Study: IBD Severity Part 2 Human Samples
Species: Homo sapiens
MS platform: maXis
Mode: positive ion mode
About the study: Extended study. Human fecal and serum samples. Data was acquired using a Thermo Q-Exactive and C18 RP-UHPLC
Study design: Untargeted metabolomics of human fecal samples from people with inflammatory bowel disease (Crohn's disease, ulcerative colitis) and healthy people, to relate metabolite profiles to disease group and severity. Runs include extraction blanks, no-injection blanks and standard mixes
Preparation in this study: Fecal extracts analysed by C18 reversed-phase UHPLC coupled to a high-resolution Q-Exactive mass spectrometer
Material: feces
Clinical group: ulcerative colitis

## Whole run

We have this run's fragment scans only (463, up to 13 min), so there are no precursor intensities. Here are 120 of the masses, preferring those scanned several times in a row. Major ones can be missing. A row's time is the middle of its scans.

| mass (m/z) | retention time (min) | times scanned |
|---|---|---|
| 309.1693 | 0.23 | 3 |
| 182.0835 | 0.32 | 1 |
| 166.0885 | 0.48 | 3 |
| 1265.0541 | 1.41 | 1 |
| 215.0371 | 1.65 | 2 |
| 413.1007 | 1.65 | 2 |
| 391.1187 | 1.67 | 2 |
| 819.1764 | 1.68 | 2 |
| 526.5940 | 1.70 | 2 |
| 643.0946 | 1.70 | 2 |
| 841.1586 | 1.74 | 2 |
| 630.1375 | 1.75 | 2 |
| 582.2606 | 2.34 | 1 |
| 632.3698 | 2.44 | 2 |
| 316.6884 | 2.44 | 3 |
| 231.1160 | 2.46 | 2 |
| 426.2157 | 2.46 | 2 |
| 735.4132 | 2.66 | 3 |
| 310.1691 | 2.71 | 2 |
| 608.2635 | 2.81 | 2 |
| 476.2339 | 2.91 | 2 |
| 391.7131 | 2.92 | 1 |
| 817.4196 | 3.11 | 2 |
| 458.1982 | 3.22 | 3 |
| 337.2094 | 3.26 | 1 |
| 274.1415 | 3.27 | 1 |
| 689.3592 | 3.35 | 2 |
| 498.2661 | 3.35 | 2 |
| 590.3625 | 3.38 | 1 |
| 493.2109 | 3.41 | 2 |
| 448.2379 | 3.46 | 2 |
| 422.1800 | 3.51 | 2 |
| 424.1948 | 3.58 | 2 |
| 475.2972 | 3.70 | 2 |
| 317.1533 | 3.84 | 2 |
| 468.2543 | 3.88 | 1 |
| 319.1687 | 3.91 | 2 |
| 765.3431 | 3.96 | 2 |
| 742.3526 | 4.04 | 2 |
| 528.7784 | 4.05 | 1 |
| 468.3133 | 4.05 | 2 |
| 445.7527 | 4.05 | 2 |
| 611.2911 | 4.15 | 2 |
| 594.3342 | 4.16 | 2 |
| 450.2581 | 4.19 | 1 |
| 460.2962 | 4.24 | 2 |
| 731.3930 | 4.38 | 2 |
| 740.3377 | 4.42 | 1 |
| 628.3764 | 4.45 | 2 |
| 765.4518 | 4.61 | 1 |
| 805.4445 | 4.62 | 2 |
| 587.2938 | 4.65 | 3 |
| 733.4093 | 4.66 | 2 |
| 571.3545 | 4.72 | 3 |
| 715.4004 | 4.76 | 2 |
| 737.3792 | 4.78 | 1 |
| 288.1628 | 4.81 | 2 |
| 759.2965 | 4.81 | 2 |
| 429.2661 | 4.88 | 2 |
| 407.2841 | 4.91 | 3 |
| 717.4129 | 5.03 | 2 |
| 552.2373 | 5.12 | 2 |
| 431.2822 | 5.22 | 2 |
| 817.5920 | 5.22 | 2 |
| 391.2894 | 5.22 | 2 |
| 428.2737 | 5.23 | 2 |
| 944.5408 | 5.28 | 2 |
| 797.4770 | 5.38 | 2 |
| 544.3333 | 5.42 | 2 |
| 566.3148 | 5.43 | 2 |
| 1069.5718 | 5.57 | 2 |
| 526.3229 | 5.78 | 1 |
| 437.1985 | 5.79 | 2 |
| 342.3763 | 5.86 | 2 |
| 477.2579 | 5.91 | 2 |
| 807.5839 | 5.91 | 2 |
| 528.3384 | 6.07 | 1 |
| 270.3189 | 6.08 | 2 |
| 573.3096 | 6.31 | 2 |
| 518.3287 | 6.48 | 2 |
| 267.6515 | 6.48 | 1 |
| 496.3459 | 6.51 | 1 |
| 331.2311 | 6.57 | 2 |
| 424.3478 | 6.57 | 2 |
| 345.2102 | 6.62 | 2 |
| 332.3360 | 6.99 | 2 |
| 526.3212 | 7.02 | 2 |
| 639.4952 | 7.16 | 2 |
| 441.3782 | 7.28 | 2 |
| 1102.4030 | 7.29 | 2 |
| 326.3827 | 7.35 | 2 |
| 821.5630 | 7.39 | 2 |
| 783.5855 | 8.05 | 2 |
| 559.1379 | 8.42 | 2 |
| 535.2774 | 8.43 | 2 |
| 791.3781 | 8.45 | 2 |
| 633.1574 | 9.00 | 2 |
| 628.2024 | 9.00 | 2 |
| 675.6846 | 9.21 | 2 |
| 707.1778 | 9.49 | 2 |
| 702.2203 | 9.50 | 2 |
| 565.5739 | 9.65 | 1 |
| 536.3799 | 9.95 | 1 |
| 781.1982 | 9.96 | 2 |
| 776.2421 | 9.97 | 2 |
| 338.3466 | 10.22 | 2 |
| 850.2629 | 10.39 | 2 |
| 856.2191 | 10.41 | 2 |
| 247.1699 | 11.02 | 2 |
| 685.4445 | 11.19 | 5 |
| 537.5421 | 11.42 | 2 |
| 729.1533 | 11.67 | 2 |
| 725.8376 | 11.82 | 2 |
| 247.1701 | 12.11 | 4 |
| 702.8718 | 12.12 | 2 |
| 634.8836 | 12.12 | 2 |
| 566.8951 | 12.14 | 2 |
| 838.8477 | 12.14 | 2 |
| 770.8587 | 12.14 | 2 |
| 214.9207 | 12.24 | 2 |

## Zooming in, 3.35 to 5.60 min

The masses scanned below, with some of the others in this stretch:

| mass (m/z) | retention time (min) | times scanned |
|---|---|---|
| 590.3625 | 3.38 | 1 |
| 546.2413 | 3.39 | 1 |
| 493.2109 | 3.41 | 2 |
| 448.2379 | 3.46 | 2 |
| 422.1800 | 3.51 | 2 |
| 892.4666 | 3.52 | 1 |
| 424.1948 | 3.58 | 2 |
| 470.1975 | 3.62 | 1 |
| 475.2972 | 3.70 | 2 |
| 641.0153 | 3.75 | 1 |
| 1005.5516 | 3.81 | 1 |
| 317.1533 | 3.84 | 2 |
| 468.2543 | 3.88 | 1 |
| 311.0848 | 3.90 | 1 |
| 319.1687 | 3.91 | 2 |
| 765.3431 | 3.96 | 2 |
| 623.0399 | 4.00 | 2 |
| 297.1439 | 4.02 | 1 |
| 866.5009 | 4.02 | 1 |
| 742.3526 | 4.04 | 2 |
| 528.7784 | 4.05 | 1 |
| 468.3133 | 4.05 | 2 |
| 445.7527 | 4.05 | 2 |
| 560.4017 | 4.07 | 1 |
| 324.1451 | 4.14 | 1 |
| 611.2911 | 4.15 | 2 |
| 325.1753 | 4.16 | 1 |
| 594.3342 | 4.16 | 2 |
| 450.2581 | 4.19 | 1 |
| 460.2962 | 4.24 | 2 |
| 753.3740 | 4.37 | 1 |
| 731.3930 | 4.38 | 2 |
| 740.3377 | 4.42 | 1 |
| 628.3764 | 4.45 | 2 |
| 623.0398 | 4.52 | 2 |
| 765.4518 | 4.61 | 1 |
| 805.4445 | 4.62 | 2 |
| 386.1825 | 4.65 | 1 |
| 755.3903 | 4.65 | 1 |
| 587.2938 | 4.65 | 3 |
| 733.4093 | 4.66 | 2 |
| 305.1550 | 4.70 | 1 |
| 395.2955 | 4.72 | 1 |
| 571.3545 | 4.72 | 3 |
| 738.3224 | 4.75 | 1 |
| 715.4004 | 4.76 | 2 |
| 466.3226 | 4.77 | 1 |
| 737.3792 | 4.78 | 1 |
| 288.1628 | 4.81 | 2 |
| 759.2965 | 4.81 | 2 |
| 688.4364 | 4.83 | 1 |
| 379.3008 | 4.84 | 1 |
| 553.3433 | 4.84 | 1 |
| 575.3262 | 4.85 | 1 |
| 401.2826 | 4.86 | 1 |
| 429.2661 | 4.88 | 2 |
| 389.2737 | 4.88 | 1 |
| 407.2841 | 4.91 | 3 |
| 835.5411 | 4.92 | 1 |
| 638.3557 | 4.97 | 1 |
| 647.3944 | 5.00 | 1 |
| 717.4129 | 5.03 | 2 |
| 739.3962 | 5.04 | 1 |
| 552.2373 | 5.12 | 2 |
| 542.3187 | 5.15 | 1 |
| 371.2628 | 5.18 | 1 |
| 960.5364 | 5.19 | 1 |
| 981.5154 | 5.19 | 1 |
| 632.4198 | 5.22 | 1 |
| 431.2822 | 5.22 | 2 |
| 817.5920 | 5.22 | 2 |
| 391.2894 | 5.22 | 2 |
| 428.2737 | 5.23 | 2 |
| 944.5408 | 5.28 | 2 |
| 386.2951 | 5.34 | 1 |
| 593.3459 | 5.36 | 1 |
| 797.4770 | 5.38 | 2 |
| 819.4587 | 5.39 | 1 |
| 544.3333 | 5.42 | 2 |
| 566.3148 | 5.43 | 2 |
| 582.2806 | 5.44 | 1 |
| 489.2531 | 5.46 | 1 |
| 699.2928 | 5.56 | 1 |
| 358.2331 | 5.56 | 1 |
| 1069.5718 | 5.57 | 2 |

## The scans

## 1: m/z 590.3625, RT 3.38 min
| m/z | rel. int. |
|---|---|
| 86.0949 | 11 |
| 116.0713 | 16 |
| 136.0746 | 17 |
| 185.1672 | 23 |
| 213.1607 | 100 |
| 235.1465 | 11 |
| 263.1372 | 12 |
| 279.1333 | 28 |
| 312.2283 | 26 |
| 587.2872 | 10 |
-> Ion C30H48N5O7+, likely [M+H]+ of C30H47N5O7; structure open. A better scan would help confirm this. Estimated probability 0.78.
Candidates for C30H47N5O7 [M+H]+, with the chance of each:
- CC(C)CC(N)C(=O)NC(C(=O)NC(C(=O)NC(Cc1ccc(O)cc1)C(=O)N1CCCC1C(=O)O)C(C)C)C(C)C 29%
- other 71%
Peak assignments:
- 86.0949 = C5H12N+
- 116.0713 = C5H10NO2+
- 136.0746 = C8H10NO+
- 235.1465 = C18H19+
- 263.1372 = C14H19N2O3+

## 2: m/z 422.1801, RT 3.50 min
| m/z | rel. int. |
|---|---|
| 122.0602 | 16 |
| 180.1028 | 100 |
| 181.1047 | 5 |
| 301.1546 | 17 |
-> Tentative composition C20H28N3O5S+. Estimated probability 0.62.
Peak assignments:
- 122.0602 = C7H8NO+

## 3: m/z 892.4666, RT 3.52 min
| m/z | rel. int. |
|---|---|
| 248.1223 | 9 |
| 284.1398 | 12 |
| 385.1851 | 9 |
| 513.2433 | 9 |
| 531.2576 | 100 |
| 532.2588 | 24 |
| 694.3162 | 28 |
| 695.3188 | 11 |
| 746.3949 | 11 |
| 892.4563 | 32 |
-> [M+H]+ of C44H61N9O11; probably CC(C)C(N)C(=O)NC(C(=O)NC(Cc1ccc(O)cc1)C(=O)N1CCCC1C(=O)NC(Cc1c[nH]c2ccccc12)C(=O)NC(C(=O)NC(CCC(N)=O)C(=O)O)C(C)O)C(C)C or a near isomer. Estimated probability 0.76. Class: Polypeptides.
Peak assignments:
- 746.3949 = C38H52N9O7+
- 892.4563 = precursor

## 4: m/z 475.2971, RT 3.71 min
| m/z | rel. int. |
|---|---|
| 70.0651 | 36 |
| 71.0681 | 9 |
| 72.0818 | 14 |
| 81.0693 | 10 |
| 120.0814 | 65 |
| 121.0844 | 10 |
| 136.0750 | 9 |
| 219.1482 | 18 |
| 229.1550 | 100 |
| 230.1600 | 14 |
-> Ion C25H39N4O5+, likely [M+H]+ of C25H38N4O5; structure open. A better scan would help confirm this. Estimated probability 0.78.
Peak assignments:
- 70.0651 = C4H8N+
- 72.0818 = C4H10N+
- 81.0693 = C6H9+
- 120.0814 = C8H10N+
- 136.0750 = C8H10NO+
- 219.1482 = C13H19N2O+

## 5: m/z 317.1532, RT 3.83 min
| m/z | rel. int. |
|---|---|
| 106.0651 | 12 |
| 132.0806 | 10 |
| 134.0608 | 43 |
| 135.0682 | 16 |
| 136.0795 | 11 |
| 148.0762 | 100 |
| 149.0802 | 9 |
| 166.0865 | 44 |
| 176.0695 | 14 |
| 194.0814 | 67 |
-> Ion C17H21N2O4+, likely [M+H]+ of C17H20N2O4; structure open. Estimated probability 0.86.
Candidates for C17H20N2O4 [M+H]+, with the chance of each:
- Cc1c(C=O)[nH]c(Cc2[nH]c(C=O)c(C)c2CCC(=O)O)c1C (in silico) 13%
- Cc1c(C=O)[nH]c(Cc2[nH]c(C=O)c(CCC(=O)O)c2C)c1C (in silico) 3%
- other 84%
Peak assignments:
- 106.0651 = C7H8N+
- 132.0806 = C9H10N+
- 134.0608 = C8H8NO+
- 148.0762 = C9H10NO+
- 166.0865 = C9H12NO2+
- 176.0695 = C10H10NO2+
- 194.0814 = C10H12NO3+

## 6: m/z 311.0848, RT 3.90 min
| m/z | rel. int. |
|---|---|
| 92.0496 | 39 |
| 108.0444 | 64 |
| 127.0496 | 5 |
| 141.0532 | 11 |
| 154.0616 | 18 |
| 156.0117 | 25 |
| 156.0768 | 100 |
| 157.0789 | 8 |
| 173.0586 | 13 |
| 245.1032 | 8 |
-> Tentatively Sulfadimethoxine, COc1cc(NS(=O)(=O)c2ccc(N)cc2)nc(OC)n1 (C12H14N4O4S, [M+H]+). Estimated probability 0.70. Class: Benzene and substituted derivatives. A better scan would help confirm this.
Candidates for C12H14N4O4S [M+H]+, with the chance of each:
- Sulfadimethoxine, COc1cc(NS(=O)(=O)c2ccc(N)cc2)nc(OC)n1 70%
- Sulfadoxine, COc1ncnc(NS(=O)(=O)c2ccc(N)cc2)c1OC 7%
- sulphamoprine, COc1cc(OC)nc(NS(=O)(=O)c2ccc(N)cc2)n1 5%
- other 18%
Peak assignments:
- 92.0496 = C6H6N+
- 108.0444 = C6H6NO+
- 127.0496 = C5H7N2O2+
- 141.0532 = C7H9O3+
- 156.0117 = C6H6NO2S+
- 156.0768 = C6H10N3O2+
- 245.1032 = C12H13N4O2+ (loss of H2O2S)

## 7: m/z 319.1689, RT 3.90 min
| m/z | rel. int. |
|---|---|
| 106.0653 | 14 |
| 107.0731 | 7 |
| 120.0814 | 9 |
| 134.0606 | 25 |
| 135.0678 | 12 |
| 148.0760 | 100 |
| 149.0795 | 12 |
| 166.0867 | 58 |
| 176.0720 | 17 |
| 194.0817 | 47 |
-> Ion C17H23N2O4+, likely [M+H]+ of C17H22N2O4; structure open. Estimated probability 0.87.
Peak assignments:
- 106.0653 = C7H8N+
- 120.0814 = C8H10N+
- 134.0606 = C8H8NO+
- 148.0760 = C9H10NO+
- 166.0867 = C9H12NO2+
- 194.0817 = C10H12NO3+

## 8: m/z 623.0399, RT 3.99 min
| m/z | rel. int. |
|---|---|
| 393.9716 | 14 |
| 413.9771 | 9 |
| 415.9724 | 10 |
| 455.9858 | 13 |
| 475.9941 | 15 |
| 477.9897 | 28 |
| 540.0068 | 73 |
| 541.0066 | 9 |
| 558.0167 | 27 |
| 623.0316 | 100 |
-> Reads as inorganic or metal-containing ion. A better scan would help confirm this. Estimated probability 0.76.

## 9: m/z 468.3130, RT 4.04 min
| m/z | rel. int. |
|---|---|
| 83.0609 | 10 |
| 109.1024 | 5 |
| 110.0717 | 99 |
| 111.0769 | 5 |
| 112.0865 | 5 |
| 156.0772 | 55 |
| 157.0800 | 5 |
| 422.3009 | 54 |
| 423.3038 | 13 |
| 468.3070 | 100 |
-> Ion formula C24H42N3O6+; adduct and structure open. A better scan would help confirm this. Estimated probability 0.93.
Candidates for C24H41N3O6 [M+H]+, with the chance of each:
- O=C(O)CCCCCCCCCCCCCCCC(O)C(=O)NC(Cc1cnc[nH]1)C(=O)O (in silico) 8%
- CCCCCCCCC1OOC(CCCCCCCC(=O)NC(Cc2cnc[nH]2)C(=O)O)O1 (in silico) 4%
- other 88%
Peak assignments:
- 83.0609 = C4H7N2+
- 109.1024 = C8H13+
- 110.0717 = C5H8N3+
- 112.0865 = C5H10N3+
- 422.3009 = C23H40N3O4+ (loss of CH2O2)
- 468.3070 = precursor

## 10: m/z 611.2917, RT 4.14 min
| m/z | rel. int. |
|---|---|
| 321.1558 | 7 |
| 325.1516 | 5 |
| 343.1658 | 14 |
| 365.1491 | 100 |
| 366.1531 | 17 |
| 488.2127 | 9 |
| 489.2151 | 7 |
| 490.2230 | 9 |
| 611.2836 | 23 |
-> Ion C33H40N4NaO6+, likely [M+Na]+ of C33H40N4O6; structure open. Estimated probability 0.82. Class: Tetrapyrroles and derivatives. This ion alone may not settle the call.

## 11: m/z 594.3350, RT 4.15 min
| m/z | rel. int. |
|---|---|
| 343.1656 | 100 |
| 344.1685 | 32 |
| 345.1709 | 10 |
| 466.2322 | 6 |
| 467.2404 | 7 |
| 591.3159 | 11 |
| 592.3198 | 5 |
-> Tentative composition C33H45N4O6+. What was isolated is the M+1 isotope of that ion. Estimated probability 0.55.

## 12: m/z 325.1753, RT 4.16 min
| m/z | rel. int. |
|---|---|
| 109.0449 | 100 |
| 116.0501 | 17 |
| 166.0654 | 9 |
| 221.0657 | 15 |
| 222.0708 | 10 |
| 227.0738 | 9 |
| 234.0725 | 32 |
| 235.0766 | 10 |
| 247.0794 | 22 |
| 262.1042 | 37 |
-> Likely Citalopram, CN(C)CCCC1(c2ccc(F)cc2)OCc2cc(C#N)ccc21 (C20H21FN2O, [M+H]+). Estimated probability 0.87. Class: Benzene and substituted derivatives.
Candidates for C20H21FN2O [M+H]+, with the chance of each:
- Citalopram, CN(C)CCCC1(c2ccc(F)cc2)OCc2cc(C#N)ccc21 87%
- other 13%
Peak assignments:
- 109.0449 = C7H6F+ fluorobenzyl
- 222.0708 = C15H9FN+
- 262.1042 = C18H13FN+

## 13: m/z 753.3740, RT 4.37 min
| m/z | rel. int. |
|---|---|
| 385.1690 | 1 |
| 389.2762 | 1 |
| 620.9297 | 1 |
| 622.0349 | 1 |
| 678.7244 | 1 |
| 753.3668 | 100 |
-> Tentative composition C36H58NaO15+. This ion alone may not settle the call.

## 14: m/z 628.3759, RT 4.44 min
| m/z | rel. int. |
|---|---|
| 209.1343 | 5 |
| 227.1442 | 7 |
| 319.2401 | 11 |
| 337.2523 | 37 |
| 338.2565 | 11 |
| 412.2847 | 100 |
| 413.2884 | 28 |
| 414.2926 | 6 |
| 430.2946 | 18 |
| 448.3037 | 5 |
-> Ion C32H54NO11+, likely [M+H]+ of C32H53NO11; structure open. Estimated probability 0.88. Class: Steroids and steroid derivatives. A better scan would help confirm this.
Candidates for C32H53NO11 [M+H]+, with the chance of each:
- CC(CCC(=O)NCC(=O)O)C1CCC2C3C(O)CC4CC(OC5OC(CO)C(O)C(O)C5O)CCC4(C)C3CC(O)C12C (in silico) 14%
- other 86%
Peak assignments:
- 227.1442 = C16H19O+
- 319.2401 = C24H31+
- 337.2523 = C24H33O+
- 412.2847 = C19H42NO8+
- 430.2946 = C26H40NO4+
- 448.3037 = C26H42NO5+

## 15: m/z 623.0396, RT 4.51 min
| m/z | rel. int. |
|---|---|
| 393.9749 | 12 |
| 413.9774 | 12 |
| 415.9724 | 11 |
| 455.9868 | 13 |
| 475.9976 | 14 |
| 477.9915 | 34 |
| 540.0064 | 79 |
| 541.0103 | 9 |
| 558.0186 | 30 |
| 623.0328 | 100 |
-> Reads as inorganic or metal-containing ion. A better scan would help confirm this. Estimated probability 0.78.

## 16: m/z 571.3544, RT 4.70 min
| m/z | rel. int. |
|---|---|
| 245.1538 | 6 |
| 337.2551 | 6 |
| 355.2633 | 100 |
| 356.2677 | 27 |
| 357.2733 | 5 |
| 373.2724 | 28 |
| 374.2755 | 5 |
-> Tentative composition C30H51O10+. A better scan would help confirm this. Much of the strong signal is not assigned to this ion.

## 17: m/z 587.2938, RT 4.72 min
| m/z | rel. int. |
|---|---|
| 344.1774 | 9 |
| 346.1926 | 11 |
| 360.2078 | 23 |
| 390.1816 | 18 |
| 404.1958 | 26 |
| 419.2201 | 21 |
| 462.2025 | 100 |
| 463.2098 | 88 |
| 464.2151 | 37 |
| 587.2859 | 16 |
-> Tentative composition C33H39N4O6+. Estimated probability 0.74. Class: Tetrapyrroles and derivatives.
Candidates for C33H38N4O6 [M+H]+, with the chance of each:
- C=CC1=C(C)C(=O)NC1=CC1=NC(=Cc2[nH]c(CC3NC(=O)C(CC)=C3C)c(C)c2CCC(=O)O)C(CCC(=O)O)=C1C (in silico) 10%
- other 90%
Peak assignments:
- 463.2098 = C28H31O6+
- 587.2859 = precursor

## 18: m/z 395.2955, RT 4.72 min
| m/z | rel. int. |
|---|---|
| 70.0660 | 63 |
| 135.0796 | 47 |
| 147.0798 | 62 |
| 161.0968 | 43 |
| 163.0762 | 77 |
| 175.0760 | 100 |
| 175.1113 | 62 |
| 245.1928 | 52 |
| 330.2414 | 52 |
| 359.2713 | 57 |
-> Tentative composition C22H39N2O4+. A better scan would help confirm this. Estimated probability 0.71.
Peak assignments:
- 70.0660 = C4H8N+
- 135.0796 = C9H11O+
- 147.0798 = C10H11O+
- 161.0968 = C11H13O+
- 163.0762 = C10H11O2+
- 175.0760 = C11H11O2+
- 175.1113 = C12H15O+
- 330.2414 = C21H32NO2+
- 359.2713 = C22H35N2O2+ (loss of 2 H2O)

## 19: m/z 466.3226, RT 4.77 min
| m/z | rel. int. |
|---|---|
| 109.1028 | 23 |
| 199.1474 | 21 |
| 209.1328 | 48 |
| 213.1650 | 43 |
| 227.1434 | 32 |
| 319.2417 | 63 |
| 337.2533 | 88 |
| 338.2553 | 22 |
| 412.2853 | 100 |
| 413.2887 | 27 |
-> Likely glycocholic acid, CC(CCC(=O)NCC(=O)O)C1CCC2C3C(O)CC4CC(O)CCC4(C)C3CC(O)C12C (C26H43NO6, [M+H]+). Estimated probability 0.87. Class: Steroids and steroid derivatives.
Candidates for C26H43NO6 [M+H]+, with the chance of each:
- glycocholic acid, CC(CCC(=O)NCC(=O)O)C1CCC2C3C(O)CC4CC(O)CCC4(C)C3CC(O)C12C 87%
- other 13%
Peak assignments:
- 199.1474 = C15H19+
- 209.1328 = C16H17+
- 213.1650 = C16H21+
- 227.1434 = C16H19O+
- 319.2417 = C24H31+
- 412.2853 = C26H38NO3+ (loss of 3 H2O)

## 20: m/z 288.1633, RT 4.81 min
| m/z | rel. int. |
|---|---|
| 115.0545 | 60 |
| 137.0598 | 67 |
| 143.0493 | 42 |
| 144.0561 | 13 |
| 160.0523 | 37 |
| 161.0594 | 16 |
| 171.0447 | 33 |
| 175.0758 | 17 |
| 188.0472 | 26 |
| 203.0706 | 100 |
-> Tentative composition C17H22NO3+. Estimated probability 0.78.
Peak assignments:
- 115.0545 = C9H7+
- 137.0598 = C8H9O2+
- 143.0493 = C10H7O+
- 161.0594 = C10H9O2+
- 171.0447 = C11H7O2+
- 175.0758 = C11H11O2+
- 203.0706 = C12H11O3+ (loss of C5H11N)

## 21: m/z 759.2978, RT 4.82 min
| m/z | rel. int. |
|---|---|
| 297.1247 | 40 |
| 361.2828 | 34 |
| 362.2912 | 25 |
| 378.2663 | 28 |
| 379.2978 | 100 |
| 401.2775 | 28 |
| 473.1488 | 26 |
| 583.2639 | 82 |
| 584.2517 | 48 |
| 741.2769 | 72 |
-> Tentative composition C39H43N4O12+. A better scan would help confirm this. Estimated probability 0.72.
Peak assignments:
- 741.2769 = C39H41N4O11+ (loss of H2O)

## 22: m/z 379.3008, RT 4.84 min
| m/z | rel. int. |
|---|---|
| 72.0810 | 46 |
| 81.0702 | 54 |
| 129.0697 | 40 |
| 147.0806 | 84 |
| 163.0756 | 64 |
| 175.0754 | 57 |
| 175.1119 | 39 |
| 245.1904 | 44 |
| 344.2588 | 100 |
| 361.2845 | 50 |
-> Tentative composition C22H39N2O3+. Estimated probability 0.74.
Peak assignments:
- 72.0810 = C4H10N+
- 81.0702 = C6H9+
- 129.0697 = C10H9+
- 147.0806 = C10H11O+
- 163.0756 = C10H11O2+
- 175.0754 = C11H11O2+
- 175.1119 = C12H15O+
- 245.1904 = C17H25O+
- 344.2588 = C22H34NO2+ (loss of H2O + NH3)
- 361.2845 = C22H37N2O2+ (loss of H2O)

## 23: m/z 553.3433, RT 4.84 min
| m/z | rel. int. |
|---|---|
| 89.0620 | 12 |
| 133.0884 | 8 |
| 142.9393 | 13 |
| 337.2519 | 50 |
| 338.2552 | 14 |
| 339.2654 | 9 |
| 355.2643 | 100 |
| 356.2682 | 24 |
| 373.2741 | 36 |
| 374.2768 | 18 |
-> Tentative composition C30H49O9+. Estimated probability 0.52. Class: Steroids and steroid derivatives.
Peak assignments:
- 339.2654 = C24H35O+
- 355.2643 = C24H35O2+
- 373.2741 = C24H37O3+

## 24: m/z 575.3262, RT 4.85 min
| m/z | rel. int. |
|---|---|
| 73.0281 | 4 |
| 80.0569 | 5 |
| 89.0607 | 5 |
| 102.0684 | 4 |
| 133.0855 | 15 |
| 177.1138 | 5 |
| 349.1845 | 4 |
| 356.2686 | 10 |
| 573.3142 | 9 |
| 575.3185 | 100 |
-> Tentative composition C33H43N4O5+. This ion alone may not settle the call. Estimated probability 0.65.
Peak assignments:
- 73.0281 = C3H5O2+
- 349.1845 = C17H25N4O4+
- 356.2686 = C22H34N3O+

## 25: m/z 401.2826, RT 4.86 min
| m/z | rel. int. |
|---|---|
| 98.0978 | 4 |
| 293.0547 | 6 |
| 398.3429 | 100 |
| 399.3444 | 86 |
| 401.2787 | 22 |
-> Tentative composition C22H38N2NaO3+. This ion alone may not settle the call. Much of the strong signal is not assigned to this ion.

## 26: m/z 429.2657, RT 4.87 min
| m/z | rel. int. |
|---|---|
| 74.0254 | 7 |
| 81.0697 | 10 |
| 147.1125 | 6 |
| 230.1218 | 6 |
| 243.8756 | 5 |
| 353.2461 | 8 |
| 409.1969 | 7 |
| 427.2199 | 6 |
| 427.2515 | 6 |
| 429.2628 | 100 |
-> Ion formula C24H38NaO5+; adduct and structure open. A better scan would help confirm this.

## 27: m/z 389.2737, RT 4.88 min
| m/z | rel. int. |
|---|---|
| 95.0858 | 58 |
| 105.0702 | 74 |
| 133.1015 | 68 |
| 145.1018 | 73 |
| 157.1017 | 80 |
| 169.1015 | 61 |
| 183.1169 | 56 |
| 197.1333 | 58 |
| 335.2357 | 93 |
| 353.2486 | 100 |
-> Likely 7-Ketodeoxycholic acid, CC(CCC(=O)O)C1CCC2C3C(=O)CC4CC(O)CCC4(C)C3CC(O)C12C (C24H38O5, [M+H-H2O]+). Estimated probability 0.72. Class: Steroids and steroid derivatives.
Candidates, with the chance of each:
- 7-Ketodeoxycholic acid, CC(CCC(=O)O)C1CCC2C3C(=O)CC4CC(O)CCC4(C)C3CC(O)C12C as [M+H-H2O]+ 72%
- 9(11),(5beta)-Cholenic acid-3alpha-ol-12-one, CC(CCC(=O)O)C1CCC2C3CCC4CC(O)CCC4(C)C3=CC(=O)C12C as [M+H]+ 4%
- other 24%
Peak assignments:
- 95.0858 = C7H11+
- 105.0702 = C8H9+
- 133.1015 = C10H13+
- 145.1018 = C11H13+
- 157.1017 = C12H13+
- 169.1015 = C13H13+
- 183.1169 = C14H15+
- 197.1333 = C15H17+
- 335.2357 = C24H31O+ (loss of 3 H2O)
- 353.2486 = C24H33O2+ (loss of 2 H2O)

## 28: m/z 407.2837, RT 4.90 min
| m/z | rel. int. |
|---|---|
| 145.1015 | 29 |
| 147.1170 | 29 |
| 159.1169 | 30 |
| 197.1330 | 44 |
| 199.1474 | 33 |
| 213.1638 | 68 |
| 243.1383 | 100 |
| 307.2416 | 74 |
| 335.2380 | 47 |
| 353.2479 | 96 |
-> Tentative composition C24H39O5+. This ion alone may not settle the call. Estimated probability 0.83.
Peak assignments:
- 145.1015 = C11H13+
- 147.1170 = C11H15+
- 159.1169 = C12H15+
- 197.1330 = C15H17+
- 199.1474 = C15H19+
- 213.1638 = C16H21+
- 307.2416 = C23H31+
- 335.2380 = C24H31O+
- 353.2479 = C24H33O2+ (loss of 3 H2O)

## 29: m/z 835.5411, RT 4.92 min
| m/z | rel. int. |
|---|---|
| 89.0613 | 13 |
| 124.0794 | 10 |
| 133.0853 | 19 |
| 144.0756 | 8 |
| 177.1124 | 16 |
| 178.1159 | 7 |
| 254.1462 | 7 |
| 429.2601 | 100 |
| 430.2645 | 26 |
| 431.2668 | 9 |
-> Appears at about the same time as scan 27, and together they fit one molecule, C24H38O5, as [M+H-H2O]+ there and [2M+Na]+ here. That would make the ion C48H76NaO10+.

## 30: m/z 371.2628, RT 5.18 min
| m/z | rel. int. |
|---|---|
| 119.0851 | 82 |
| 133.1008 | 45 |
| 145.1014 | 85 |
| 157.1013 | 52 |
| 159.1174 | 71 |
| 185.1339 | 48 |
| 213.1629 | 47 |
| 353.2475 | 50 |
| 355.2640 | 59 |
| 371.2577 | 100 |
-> Ion formula C24H35O3+; adduct and structure open. Estimated probability 0.93. Class: Steroids and steroid derivatives. A better scan would help confirm this.
Peak assignments:
- 119.0851 = C9H11+
- 133.1008 = C10H13+
- 145.1014 = C11H13+
- 157.1013 = C12H13+
- 159.1174 = C12H15+
- 213.1629 = C16H21+
- 353.2475 = C24H33O2+ (loss of H2O)
- 371.2577 = precursor

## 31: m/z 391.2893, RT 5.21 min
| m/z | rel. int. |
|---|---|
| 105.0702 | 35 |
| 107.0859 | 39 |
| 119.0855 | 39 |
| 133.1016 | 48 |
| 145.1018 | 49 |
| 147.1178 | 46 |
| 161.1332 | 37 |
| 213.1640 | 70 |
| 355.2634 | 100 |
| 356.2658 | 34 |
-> Tentative composition C24H39O4+. Estimated probability 0.88. Class: Steroids and steroid derivatives. A better scan would help confirm this.
Candidates, with the chance of each:
- CC(CCC(=O)O)C1CCC2C3CC(=O)C4CC(O)CCC4(C)C3CCC12C as [M+H]+ 13%
- 3beta,7beta-Dihydroxychol-5-en-24-oic Acid, CC(CCC(=O)O)C1CCC2C3C(O)C=C4CC(O)CCC4(C)C3CCC12C as [M+H]+ 5%
- Muricholic acid, CC(CCC(=O)O)C1CCC2C3C(O)C(O)C4CC(O)CCC4(C)C3CCC12C as [M+H-H2O]+ 3%
- 12alpha-hydroxy-3-oxo-5beta-cholan-24-oate, CC(CCC(=O)O)C1CCC2C3CCC4CC(=O)CCC4(C)C3CC(O)C12C as [M+H]+ 3%
- other 76%
Peak assignments:
- 105.0702 = C8H9+
- 107.0859 = C8H11+
- 119.0855 = C9H11+
- 133.1016 = C10H13+
- 145.1018 = C11H13+
- 147.1178 = C11H15+
- 161.1332 = C12H17+
- 213.1640 = C16H21+
- 355.2634 = C24H35O2+ (loss of 2 H2O)

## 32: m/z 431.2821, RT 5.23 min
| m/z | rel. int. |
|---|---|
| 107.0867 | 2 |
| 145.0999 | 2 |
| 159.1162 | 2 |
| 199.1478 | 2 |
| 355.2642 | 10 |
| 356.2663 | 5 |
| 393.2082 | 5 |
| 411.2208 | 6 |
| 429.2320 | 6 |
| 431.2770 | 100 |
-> Tentative composition C24H40NaO5+. A better scan would help confirm this. Estimated probability 0.89.
Peak assignments:
- 107.0867 = C8H11+
- 145.0999 = C11H13+
- 159.1162 = C12H15+
- 199.1478 = C15H19+
- 355.2642 = C24H35O2+
- 431.2770 = precursor

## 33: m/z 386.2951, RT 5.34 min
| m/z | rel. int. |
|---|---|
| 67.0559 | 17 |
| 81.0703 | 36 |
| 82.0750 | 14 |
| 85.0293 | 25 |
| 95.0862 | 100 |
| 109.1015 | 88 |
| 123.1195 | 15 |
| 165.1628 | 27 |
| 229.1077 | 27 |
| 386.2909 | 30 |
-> Ion C21H40NO5+, likely [M+H]+ of C21H39NO5; structure open. Estimated probability 0.82.
Peak assignments:
- 81.0703 = C6H9+
- 85.0293 = C4H5O2+
- 95.0862 = C7H11+
- 109.1015 = C8H13+
- 165.1628 = C12H21+
- 229.1077 = C11H17O5+
- 386.2909 = precursor

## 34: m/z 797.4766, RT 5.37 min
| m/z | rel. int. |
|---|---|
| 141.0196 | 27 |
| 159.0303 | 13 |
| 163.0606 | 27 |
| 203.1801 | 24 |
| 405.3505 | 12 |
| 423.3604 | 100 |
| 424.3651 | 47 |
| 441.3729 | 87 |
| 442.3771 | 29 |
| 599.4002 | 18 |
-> [M+H]+ of C42H68O14; a weak lead is Soyasaponin III, CC1(C)CC(O)C2(C)CCC3(C)C(=CCC4C5(C)CCC(OC6OC(C(=O)O)C(O)C(O)C6OC6OC(CO)C(O)C(O)C6O)C(C)(CO)C5CCC43C)C2C1 or something close to it. Estimated probability 0.67. Class: Prenol lipids.
Peak assignments:
- 163.0606 = C6H11O5+
- 203.1801 = C15H23+
- 423.3604 = C30H47O+
- 441.3729 = C30H49O2+

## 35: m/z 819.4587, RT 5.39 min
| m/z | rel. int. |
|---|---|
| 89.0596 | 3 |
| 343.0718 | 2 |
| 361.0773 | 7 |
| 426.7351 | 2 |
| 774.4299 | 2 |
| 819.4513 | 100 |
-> Comes out with scan 34, and the two masses fit one molecule, C42H68O14, as [M+H]+ there and [M+Na]+ here. So this ion is probably C42H68NaO14+.
Candidates for C42H68O14 [M+Na]+, with the chance of each:
- Soyasaponin III, CC1(C)CC(O)C2(C)CCC3(C)C(=CCC4C5(C)CCC(OC6OC(C(=O)O)C(O)C(O)C6OC6OC(CO)C(O)C(O)C6O)C(C)(CO)C5CCC43C)C2C1 28%
- CC1(C)CC2C3=CCC4C5(C)CCC(OC6OC(C(=O)O)C(O)C(O)C6OC6OC(CO)C(O)C(O)C6O)C(C)(CO)C5CCC4(C)C3(C)CCC2(C)CC1O 5%
- other 67%
Peak assignments:
- 89.0596 = C4H9O2+
- 819.4513 = precursor

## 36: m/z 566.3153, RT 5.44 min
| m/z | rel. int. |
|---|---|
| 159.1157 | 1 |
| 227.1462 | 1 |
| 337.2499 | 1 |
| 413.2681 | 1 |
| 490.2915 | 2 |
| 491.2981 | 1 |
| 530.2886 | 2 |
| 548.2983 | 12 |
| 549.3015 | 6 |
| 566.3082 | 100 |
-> Ion C31H45NNaO7+, likely [M+Na]+ of C31H45NO7; structure open. A better scan would help confirm this. Estimated probability 0.82.
Candidates for C31H45NO7 [M+Na]+, with the chance of each:
- CC(CCC(=O)Nc1ccc(O)c(C(=O)O)c1)C1CCC2C3C(O)CC4CC(O)CCC4(C)C3CC(O)C12C (in silico) 14%
- other 86%
Peak assignments:
- 159.1157 = C12H15+
- 548.2983 = C31H43NNaO6+ (loss of H2O)
- 566.3082 = precursor

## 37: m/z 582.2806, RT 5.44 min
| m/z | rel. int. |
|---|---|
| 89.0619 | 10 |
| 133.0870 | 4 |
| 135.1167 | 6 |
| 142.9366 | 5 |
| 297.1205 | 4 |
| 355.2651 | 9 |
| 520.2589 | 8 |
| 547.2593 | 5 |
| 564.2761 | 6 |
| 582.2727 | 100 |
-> Tentative composition C31H45KNO7+. This ion alone may not settle the call.

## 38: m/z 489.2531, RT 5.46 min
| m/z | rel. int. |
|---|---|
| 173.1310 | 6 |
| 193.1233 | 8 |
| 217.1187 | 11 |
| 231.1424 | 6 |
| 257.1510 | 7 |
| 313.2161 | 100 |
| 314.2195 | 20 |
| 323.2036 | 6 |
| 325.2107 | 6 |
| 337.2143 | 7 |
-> Tentative composition C27H37O8+. A better scan would help confirm this. Estimated probability 0.71.
Peak assignments:
- 173.1310 = C13H17+
- 193.1233 = C12H17O2+
- 217.1187 = C14H17O2+
- 257.1510 = C17H21O2+
- 313.2161 = C21H29O2+
- 323.2036 = C15H31O7+
- 325.2107 = C22H29O2+
- 337.2143 = C23H29O2+

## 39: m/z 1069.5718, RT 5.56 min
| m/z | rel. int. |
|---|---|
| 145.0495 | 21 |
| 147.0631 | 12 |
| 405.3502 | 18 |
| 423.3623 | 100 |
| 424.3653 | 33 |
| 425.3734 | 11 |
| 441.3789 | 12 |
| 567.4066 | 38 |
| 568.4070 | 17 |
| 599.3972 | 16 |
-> [M+H]+ of C54H84O21; a weak lead is Soyasaponin bg, CC1=C(O)C(=O)CC(OC2CC(C)(C)CC3C4=CCC5C6(C)CCC(OC7OC(C(=O)O)C(O)C(O)C7OC7OC(CO)C(O)C(O)C7OC7OC(C)C(O)C(O)C7O)C(C)(CO)C6CCC5(C)C4(C)CCC23C)O1 or something close to it. Estimated probability 0.67.
Peak assignments:
- 145.0495 = C6H9O4+
- 147.0631 = C6H11O4+
- 405.3502 = C30H45+
- 423.3623 = C30H47O+
- 425.3734 = C30H49O+

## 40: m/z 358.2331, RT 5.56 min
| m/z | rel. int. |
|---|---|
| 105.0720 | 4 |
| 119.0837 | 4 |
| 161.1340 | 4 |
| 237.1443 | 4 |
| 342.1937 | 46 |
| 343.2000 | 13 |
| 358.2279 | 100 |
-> Tentatively CNc1ccc(C(=C2C=CC(=[N+](C)C)C=C2)c2ccc(N(C)C)cc2)cc1 (C24H28N3, [M]+). Estimated probability 0.59. Class: Benzene and substituted derivatives.
Candidates for C24H28N3 [M]+, with the chance of each:
- CNc1ccc(C(=C2C=CC(=[N+](C)C)C=C2)c2ccc(N(C)C)cc2)cc1 59%
- other 41%
Peak assignments:
- 119.0837 = C9H11+
- 342.1937 = C23H24N3+ (loss of CH4)
- 358.2279 = precursor

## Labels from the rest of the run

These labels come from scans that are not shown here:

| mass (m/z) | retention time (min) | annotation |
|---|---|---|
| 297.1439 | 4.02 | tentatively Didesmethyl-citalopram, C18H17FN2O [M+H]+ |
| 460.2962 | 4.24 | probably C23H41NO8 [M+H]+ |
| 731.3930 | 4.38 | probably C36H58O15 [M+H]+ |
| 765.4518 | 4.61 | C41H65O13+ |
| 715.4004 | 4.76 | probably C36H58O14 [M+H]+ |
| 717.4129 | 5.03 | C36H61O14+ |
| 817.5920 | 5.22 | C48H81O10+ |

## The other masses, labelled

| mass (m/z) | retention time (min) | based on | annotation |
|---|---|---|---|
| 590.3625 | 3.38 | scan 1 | probably C30H47N5O7 [M+H]+ |
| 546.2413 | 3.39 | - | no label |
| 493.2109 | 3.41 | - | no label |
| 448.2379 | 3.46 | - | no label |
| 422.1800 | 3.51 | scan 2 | tentatively C20H28N3O5S+ |
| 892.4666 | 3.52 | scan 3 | likely CC(C)C(N)C(=O)NC(C(=O)NC(Cc1ccc(O)cc1)C(=O)N1CCCC1C(=O)NC(Cc1c[nH]c2ccccc12)C(=O)NC(C(=O)NC(CCC(N)=O)C(=O)O)C(C)O)C(C)C or an isomer, C44H61N9O11 [M+H]+ |
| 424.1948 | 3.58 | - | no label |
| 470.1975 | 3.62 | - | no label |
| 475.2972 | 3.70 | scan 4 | probably C25H38N4O5 [M+H]+ |
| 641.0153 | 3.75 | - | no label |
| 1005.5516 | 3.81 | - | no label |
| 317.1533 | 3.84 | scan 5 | probably C17H20N2O4 [M+H]+ |
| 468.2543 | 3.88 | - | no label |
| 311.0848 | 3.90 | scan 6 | tentatively Sulfadimethoxine, C12H14N4O4S [M+H]+, often an added standard |
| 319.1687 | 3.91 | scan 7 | probably C17H22N2O4 [M+H]+ |
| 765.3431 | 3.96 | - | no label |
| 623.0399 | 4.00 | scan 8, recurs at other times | probably an inorganic or metal-containing ion (perhaps background, or a peak's tail) |
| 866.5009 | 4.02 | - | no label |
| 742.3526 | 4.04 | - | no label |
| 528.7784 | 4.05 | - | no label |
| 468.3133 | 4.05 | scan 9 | probably C24H42N3O6+ |
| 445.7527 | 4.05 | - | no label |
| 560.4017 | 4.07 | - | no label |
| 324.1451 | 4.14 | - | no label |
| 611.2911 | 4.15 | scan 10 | probably C33H40N4O6 [M+Na]+ |
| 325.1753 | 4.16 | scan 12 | likely Citalopram, C20H21FN2O [M+H]+ |
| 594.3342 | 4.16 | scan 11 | perhaps an isotope peak of C33H45N4O6+ |
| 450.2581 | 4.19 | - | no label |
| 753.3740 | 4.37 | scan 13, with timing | probably [M+Na]+ of the molecule that gives 731.3930 (C36H58O15) |
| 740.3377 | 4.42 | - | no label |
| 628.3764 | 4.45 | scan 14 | probably C32H53NO11 [M+H]+ |
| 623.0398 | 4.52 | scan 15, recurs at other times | probably an inorganic or metal-containing ion (perhaps background, or a peak's tail) |
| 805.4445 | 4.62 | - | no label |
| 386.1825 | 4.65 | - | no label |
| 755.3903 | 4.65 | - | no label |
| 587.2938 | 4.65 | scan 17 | tentatively C33H39N4O6+ |
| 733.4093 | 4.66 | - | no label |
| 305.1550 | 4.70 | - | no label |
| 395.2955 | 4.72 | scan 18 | tentatively C22H39N2O4+ |
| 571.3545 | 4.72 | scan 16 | tentatively C30H51O10+ (the spectrum may be mixed) |
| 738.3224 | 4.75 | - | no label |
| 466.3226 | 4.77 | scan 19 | likely glycocholic acid, C26H43NO6 [M+H]+ |
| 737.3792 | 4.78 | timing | probably [M+Na]+ of the molecule that gives 715.4004 (C36H58O14) |
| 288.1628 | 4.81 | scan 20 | tentatively C17H22NO3+ |
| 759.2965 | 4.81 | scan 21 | tentatively C39H43N4O12+ |
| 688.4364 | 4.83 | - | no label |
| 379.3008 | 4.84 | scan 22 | tentatively C22H39N2O3+ |
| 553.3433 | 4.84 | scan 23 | tentatively C30H49O9+ |
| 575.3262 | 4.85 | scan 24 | tentatively C33H43N4O5+ |
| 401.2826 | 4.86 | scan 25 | tentatively C22H38N2NaO3+ (the spectrum may be mixed) |
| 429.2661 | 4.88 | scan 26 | probably C24H38NaO5+ |
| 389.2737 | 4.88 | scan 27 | likely 7-Ketodeoxycholic acid, C24H38O5 [M+H-H2O]+ |
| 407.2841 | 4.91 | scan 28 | tentatively C24H39O5+ |
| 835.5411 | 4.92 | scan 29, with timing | probably [2M+Na]+ of the molecule that gives 389.2737 (likely 7-Ketodeoxycholic acid) |
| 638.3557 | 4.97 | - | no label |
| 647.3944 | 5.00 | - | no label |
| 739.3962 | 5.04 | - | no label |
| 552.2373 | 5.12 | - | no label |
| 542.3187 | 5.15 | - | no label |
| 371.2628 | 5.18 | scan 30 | probably C24H35O3+ |
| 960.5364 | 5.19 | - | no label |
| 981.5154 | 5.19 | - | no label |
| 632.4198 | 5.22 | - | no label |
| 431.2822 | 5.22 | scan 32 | tentatively C24H40NaO5+ |
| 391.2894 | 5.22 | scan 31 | tentatively C24H39O4+ |
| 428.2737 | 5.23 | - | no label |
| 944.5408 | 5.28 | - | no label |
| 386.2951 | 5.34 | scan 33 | probably C21H39NO5 [M+H]+ |
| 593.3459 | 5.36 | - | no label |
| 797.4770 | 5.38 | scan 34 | tentatively Soyasaponin III or an isomer, C42H68O14 [M+H]+ |
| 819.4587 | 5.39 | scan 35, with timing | probably [M+Na]+ of the molecule that gives 797.4770 (tentatively Soyasaponin III or an isomer) |
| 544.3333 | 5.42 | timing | probably [M+H]+ of the molecule that gives 566.3148 (C31H45NO7) |
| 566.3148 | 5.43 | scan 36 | probably C31H45NO7 [M+Na]+ |
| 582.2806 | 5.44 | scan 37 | tentatively C31H45KNO7+ |
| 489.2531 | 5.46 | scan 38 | tentatively C27H37O8+ |
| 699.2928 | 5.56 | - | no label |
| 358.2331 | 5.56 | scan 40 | tentatively CNc1ccc(C(=C2C=CC(=[N+](C)C)C=C2)c2ccc(N(C)C)cc2)cc1, C24H28N3 [M]+, usually a lab contaminant |
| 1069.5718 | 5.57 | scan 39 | tentatively Soyasaponin bg or an isomer, C54H84O21 [M+H]+ |

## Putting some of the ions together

- At 4.38 min, 2 masses probably come from one molecule, C36H58O15: 731.3930 [M+H]+ and 753.3740 [M+Na]+.
- At 4.76 min, 2 masses probably come from one molecule, C36H58O14: 715.4004 [M+H]+ and 737.3792 [M+Na]+.
- At 4.88 min, 2 masses probably come from one molecule, likely 7-Ketodeoxycholic acid (C24H38O5): 389.2737 [M+H-H2O]+ and 835.5411 [2M+Na]+.
- At 5.38 min, 2 masses probably come from one molecule, tentatively Soyasaponin III or an isomer (C42H68O14): 797.4770 [M+H]+ and 819.4587 [M+Na]+.
- At 5.43 min, 2 masses probably come from one molecule, C31H45NO7: 566.3148 [M+Na]+ and 544.3333 [M+H]+.